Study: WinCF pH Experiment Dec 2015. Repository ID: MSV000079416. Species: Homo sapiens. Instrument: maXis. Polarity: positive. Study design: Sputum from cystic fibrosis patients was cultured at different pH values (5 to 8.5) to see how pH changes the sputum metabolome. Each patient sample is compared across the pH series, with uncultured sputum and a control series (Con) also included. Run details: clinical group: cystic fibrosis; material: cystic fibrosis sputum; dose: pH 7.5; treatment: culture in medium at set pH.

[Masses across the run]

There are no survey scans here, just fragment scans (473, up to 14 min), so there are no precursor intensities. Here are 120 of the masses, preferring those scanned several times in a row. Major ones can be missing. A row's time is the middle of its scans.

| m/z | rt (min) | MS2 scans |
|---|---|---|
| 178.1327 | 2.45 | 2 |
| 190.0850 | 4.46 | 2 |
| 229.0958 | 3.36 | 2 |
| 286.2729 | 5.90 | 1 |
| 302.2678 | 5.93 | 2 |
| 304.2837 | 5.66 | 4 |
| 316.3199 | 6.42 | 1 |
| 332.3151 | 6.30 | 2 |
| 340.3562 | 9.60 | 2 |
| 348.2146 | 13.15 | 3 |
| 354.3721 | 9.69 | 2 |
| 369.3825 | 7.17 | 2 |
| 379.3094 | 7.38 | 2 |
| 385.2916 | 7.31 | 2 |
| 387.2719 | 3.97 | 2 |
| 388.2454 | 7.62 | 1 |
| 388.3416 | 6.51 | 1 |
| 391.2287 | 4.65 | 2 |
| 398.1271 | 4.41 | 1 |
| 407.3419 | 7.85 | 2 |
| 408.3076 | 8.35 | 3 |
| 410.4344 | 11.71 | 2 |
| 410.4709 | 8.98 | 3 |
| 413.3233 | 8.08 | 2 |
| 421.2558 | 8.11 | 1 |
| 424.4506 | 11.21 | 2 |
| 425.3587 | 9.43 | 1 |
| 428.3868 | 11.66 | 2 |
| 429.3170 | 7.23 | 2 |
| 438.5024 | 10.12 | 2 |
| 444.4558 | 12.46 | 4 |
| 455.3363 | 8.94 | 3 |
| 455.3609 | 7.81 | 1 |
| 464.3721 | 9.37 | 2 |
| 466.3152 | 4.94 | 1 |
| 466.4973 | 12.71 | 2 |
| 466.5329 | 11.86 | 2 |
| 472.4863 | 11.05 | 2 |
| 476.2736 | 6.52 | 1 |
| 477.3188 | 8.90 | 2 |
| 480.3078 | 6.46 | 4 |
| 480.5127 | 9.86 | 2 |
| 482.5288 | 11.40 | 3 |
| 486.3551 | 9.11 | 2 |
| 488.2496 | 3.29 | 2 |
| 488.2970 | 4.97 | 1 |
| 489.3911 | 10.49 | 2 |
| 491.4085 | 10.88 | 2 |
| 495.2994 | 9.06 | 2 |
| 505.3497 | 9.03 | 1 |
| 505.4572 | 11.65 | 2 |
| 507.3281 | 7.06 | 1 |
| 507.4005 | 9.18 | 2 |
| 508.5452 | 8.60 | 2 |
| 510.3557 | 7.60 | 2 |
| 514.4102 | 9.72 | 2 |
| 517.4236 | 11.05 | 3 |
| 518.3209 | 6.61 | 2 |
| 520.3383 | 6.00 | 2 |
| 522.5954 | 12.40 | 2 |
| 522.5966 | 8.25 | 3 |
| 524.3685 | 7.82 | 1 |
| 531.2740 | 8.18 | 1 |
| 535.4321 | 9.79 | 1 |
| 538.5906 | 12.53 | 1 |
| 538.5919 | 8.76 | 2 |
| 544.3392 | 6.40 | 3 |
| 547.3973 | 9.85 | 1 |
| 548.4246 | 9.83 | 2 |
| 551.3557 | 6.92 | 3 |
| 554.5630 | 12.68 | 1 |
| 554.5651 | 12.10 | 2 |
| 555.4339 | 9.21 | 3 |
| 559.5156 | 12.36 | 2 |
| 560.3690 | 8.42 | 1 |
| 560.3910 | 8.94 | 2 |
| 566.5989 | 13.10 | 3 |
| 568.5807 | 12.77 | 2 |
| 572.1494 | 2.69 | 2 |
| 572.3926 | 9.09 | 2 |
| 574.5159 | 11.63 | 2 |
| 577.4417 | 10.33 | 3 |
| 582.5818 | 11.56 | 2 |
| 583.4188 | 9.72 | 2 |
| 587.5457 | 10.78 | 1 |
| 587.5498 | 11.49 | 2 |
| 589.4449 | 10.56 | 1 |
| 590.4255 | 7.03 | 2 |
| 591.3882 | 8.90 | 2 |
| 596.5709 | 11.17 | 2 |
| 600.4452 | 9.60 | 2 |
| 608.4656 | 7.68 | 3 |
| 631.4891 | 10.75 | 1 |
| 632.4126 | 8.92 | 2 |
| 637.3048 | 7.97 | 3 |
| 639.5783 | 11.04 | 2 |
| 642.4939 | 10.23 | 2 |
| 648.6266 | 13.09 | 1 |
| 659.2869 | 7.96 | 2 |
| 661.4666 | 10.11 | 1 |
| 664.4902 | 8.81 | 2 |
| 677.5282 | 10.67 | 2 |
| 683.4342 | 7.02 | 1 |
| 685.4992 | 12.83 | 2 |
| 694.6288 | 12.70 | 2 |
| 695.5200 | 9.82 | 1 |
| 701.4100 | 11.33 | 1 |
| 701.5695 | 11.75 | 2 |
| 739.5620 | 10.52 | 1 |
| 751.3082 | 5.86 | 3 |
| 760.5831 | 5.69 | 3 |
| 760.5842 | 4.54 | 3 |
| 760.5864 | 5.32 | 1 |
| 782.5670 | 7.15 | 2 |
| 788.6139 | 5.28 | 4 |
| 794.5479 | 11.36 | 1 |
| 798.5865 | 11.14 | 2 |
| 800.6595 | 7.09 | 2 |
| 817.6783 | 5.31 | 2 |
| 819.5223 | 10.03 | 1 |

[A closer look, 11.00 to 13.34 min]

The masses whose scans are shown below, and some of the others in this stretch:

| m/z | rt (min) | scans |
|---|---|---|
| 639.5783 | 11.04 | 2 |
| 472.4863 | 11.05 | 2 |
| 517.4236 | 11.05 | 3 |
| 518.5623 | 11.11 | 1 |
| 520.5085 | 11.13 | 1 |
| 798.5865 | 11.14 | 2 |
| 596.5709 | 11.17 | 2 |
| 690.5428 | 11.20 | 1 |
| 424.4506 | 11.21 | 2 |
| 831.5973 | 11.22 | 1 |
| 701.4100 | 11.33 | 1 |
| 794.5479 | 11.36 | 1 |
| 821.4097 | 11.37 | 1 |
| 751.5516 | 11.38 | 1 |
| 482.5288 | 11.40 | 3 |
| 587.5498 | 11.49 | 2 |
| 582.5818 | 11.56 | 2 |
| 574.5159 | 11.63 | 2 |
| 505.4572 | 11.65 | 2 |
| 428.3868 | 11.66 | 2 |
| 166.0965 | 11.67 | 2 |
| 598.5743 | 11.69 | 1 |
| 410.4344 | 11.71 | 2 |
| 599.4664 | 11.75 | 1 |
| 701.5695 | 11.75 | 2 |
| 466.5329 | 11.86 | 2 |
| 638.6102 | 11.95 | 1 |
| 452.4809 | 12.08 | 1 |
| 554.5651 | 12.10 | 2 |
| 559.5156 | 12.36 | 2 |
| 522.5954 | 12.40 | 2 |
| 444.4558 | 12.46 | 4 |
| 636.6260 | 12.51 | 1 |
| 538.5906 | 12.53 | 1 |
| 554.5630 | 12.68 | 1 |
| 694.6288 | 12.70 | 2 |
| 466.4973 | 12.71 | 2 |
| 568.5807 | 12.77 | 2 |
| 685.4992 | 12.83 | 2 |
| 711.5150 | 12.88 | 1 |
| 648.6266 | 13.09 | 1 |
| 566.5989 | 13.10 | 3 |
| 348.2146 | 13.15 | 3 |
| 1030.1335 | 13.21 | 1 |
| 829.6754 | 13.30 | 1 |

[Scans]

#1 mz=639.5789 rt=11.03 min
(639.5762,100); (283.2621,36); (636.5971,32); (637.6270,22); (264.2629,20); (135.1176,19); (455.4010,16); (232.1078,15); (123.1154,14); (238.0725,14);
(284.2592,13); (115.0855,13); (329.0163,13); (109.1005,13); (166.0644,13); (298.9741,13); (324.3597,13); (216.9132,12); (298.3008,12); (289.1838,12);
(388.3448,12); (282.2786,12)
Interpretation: By mass alone: 115.0855 C5H11N2O+, 109.1005 C8H13+. Formula: undetermined. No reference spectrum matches.

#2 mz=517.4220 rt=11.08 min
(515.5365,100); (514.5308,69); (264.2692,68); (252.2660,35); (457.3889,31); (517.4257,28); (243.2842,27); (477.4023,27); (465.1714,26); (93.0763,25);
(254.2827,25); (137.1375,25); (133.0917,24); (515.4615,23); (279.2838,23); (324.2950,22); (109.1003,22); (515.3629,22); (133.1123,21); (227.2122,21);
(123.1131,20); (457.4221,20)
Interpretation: By mass alone: 109.1003 C8H13+. Formula: undetermined. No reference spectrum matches.

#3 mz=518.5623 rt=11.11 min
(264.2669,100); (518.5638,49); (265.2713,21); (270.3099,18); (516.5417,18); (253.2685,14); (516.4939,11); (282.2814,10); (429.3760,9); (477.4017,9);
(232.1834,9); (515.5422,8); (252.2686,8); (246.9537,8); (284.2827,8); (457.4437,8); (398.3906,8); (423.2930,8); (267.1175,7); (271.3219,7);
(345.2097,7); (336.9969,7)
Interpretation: Tentative formulas, best first: C36H72N+ 0.14. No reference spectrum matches.

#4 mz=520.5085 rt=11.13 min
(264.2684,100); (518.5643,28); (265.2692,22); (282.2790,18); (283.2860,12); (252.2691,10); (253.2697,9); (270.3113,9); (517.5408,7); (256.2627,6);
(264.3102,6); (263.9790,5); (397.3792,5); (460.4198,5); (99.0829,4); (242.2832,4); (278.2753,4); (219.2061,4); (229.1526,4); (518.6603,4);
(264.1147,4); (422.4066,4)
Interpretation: The fragments point to ceramide: Cer 18:1;O2/16:0, C34H67NO3, [M+H-H2O]+.
Annotated peaks: 242.2832 = C16H36N+; 252.2691 = C17H34N+; 256.2627 = C16H34NO+; 264.2684 = C18H34N+; 282.2790 = C18H36NO+

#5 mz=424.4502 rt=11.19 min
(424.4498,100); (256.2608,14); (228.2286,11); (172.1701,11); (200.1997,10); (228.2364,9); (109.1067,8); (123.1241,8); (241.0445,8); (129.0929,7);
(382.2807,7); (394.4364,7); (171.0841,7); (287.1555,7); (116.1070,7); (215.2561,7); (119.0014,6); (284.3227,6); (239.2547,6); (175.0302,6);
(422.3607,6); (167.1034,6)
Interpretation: Best ion formula, uncertain: C28H58NO+. This scan alone may not settle the call.

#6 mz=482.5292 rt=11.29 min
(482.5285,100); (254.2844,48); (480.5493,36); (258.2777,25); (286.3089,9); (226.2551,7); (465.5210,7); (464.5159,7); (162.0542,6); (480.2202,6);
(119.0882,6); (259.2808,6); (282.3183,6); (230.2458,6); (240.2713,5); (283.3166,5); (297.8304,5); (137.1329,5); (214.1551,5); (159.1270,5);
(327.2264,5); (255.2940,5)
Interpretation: By mass alone: 137.1329 C10H17+. Formula: undetermined. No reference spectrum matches.

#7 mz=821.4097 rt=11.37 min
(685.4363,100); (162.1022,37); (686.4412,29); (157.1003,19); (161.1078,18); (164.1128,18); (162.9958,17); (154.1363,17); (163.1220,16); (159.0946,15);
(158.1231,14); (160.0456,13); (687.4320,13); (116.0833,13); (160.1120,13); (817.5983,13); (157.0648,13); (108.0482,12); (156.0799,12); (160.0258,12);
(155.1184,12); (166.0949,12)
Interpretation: By mass alone: 163.1220 C10H15N2+, 160.1120 C11H14N+, 157.1003 C12H13+, 156.0799 C11H10N+, 155.1184 C8H15N2O+. Formula: undetermined. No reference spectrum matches.

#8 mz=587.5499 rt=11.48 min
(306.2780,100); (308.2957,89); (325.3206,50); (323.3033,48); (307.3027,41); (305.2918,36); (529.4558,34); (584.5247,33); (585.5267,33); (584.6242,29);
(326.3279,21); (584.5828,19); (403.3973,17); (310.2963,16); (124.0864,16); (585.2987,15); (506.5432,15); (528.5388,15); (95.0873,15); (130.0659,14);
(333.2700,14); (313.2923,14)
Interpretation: Best ion formula, uncertain: C38H71N2O2+.

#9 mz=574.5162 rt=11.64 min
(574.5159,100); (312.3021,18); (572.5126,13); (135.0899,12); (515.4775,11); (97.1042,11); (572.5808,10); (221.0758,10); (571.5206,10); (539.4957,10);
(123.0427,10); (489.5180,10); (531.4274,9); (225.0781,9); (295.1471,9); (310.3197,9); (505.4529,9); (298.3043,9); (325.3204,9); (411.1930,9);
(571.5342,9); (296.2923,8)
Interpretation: Best ion formula, uncertain: C35H69NNaO3+. Another ion of the same compound would help confirm this.

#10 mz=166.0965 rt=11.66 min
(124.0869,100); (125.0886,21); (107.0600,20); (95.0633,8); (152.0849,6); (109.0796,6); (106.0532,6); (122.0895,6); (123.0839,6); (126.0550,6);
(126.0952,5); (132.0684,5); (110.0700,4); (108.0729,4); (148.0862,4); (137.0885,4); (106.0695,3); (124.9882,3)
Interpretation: Ion C8H12N3O+, likely [M+H]+ of C8H11N3O; structure open. This scan alone may not settle the call.
Annotated peaks: 107.0600 = C6H7N2+ (C2H5NO lost); 110.0700 = C5H8N3+ (C3H4O lost); 124.0869 = C6H10N3+ (C2H2O lost)

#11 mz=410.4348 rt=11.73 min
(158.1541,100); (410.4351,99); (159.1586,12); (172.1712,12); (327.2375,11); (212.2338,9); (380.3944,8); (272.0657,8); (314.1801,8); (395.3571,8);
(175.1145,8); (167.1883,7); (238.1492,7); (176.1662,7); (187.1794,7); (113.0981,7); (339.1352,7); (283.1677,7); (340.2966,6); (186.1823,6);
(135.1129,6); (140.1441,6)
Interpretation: Best ion formula, uncertain: C27H56NO+. This scan alone may not settle the call.
Annotated peaks: 158.1541 = C9H20NO+; 410.4351 = C27H56NO+ precursor

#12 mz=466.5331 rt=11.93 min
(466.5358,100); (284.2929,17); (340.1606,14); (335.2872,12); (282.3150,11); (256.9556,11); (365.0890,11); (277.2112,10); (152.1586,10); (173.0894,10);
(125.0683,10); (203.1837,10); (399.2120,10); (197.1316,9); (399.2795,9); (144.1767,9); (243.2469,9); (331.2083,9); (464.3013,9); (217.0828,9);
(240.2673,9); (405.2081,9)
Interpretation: Best ion formula, uncertain: C32H68N+. This scan alone may not settle the call.

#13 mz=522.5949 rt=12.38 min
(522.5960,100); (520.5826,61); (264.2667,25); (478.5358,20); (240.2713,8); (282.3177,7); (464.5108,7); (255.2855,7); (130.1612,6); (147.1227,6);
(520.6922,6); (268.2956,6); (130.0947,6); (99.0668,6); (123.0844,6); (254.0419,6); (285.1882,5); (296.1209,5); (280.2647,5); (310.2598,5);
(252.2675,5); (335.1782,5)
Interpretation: The ion is C36H76N+.

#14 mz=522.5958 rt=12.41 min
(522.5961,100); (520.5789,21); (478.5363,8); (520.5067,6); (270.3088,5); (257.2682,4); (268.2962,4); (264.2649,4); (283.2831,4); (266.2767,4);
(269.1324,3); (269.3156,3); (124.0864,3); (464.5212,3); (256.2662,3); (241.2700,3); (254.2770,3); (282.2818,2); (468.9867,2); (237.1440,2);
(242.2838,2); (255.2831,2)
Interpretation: Best ion formula, uncertain: C36H76N+.

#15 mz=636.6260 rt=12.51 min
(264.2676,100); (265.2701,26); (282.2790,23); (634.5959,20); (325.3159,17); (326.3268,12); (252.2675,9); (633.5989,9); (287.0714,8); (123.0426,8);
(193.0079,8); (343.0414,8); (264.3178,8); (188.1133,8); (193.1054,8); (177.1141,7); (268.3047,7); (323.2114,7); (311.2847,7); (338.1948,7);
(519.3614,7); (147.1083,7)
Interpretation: The fragments point to ceramide: Cer 18:1;O2/23:0, C41H81NO3, [M+H]+. Double-bond positions are not determined.
Annotated peaks: 123.0426 = C7H7O2+; 252.2675 = C17H34N+; 264.2676 = C18H34N+; 282.2790 = C18H36NO+

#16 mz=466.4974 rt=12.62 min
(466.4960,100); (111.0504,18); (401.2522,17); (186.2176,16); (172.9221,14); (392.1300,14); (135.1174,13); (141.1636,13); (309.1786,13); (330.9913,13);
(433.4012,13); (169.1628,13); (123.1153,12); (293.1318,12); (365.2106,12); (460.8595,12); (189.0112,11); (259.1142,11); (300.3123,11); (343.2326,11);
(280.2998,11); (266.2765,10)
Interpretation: Best ion formula, uncertain: C31H64NO+. This scan alone may not settle the call. Some main peaks are unassigned, so the spectrum may be mixed.

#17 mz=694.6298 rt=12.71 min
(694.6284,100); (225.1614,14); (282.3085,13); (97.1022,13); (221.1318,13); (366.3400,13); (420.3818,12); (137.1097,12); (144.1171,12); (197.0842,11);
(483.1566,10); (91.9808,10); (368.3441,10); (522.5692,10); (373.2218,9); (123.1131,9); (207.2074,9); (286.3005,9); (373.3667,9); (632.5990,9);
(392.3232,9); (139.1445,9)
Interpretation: Best ion formula, uncertain: C43H84NO5+.

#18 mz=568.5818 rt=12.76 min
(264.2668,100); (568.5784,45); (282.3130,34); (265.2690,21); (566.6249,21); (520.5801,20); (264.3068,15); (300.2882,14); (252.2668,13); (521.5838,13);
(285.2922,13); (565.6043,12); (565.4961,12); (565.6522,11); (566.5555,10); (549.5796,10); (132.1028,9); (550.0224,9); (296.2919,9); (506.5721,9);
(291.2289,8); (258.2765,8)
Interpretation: Losses from the precursor: CH4S to 520.5801. Tentative formulas, best first: C40H74N+ 0.12. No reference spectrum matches.

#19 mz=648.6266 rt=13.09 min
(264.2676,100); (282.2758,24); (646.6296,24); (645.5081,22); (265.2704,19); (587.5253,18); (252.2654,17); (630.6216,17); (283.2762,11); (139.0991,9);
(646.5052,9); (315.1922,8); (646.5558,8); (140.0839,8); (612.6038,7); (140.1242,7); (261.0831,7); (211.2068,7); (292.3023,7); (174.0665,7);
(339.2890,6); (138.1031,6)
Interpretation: Lipid: Cer 18:1;O2/24:1 (C42H81NO3, [M+H]+). Double-bond positions are not determined.
Annotated peaks: 264.2676 = C18H34N+; 339.2890 = C21H39O3+; 612.6038 = C42H78NO+ (2 H2O lost)

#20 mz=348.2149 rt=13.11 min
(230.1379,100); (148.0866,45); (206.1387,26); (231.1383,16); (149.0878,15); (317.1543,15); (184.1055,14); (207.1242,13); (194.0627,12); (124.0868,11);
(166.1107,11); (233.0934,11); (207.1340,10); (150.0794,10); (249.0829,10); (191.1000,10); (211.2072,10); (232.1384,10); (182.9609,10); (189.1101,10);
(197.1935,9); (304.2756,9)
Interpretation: Best ion formula, uncertain: C20H30NO4+.
Annotated peaks: 148.0866 = C10H12O+•; 189.1101 = C9H17O4+; 206.1387 = C9H20NO4+; 207.1242 = C12H17NO2+•; 230.1379 = C11H20NO4+

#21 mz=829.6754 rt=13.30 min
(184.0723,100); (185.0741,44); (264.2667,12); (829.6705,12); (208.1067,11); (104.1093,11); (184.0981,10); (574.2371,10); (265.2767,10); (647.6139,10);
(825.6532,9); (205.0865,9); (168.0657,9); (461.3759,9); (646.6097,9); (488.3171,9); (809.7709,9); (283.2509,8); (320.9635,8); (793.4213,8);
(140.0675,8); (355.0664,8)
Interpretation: Best ion formula, uncertain: C47H94N2O7P+.
Annotated peaks: 168.0657 = C8H10NO3+; 184.0723 = C5H15NO4P+; 184.0981 = C12H12N2+•; 205.0865 = C12H13O3+; 264.2667 = C18H34N+; 461.3759 = C26H54O4P+; 646.6097 = C42H80NO3+; 647.6139 = C46H79O+; 829.6705 = C47H94N2O7P+ precursor

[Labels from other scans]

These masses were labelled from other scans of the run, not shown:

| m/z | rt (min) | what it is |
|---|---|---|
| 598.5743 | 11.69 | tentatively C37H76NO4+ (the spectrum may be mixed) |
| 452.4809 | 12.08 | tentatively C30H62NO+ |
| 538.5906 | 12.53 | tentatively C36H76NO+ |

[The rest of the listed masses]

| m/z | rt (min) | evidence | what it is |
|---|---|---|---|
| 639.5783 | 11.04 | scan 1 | unknown |
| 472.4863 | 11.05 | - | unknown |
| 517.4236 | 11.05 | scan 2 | unknown |
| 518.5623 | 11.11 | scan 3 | unknown |
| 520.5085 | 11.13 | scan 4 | Cer 18:1;O2/16:0, C34H67NO3 [M+H-H2O]+ |
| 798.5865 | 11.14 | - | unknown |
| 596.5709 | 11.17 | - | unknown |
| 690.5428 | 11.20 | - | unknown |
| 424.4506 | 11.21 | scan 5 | tentatively C28H58NO+ |
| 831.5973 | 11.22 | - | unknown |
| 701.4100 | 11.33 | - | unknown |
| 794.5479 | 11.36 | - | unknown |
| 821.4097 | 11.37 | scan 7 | unknown |
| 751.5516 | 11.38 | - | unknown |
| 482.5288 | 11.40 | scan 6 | unknown |
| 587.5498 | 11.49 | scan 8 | tentatively C38H71N2O2+ |
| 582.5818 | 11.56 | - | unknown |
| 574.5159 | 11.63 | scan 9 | tentatively C35H69NNaO3+ |
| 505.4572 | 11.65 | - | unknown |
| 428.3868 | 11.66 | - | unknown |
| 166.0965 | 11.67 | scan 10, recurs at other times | probably C8H11N3O [M+H]+ (perhaps background, or a peak's tail) |
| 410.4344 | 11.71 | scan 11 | tentatively C27H56NO+ |
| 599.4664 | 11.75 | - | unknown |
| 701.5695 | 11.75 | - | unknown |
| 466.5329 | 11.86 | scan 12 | tentatively C32H68N+ |
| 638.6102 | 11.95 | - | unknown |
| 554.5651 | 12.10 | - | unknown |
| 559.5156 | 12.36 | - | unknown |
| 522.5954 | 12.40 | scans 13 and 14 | probably C36H76N+ |
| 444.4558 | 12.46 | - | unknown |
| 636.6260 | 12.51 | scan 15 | Cer 18:1;O2/23:0, C41H81NO3 [M+H]+ |
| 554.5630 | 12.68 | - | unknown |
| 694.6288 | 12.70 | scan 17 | tentatively C43H84NO5+ |
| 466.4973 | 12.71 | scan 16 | tentatively C31H64NO+ (the spectrum may be mixed) |
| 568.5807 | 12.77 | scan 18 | unknown |
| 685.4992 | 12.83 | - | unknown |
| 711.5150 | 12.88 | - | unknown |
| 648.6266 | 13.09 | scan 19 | Cer 18:1;O2/24:1, C42H81NO3 [M+H]+ |
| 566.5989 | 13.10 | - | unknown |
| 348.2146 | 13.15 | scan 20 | tentatively C20H30NO4+ |
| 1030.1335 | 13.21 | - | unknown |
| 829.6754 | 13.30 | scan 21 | tentatively C47H94N2O7P+ |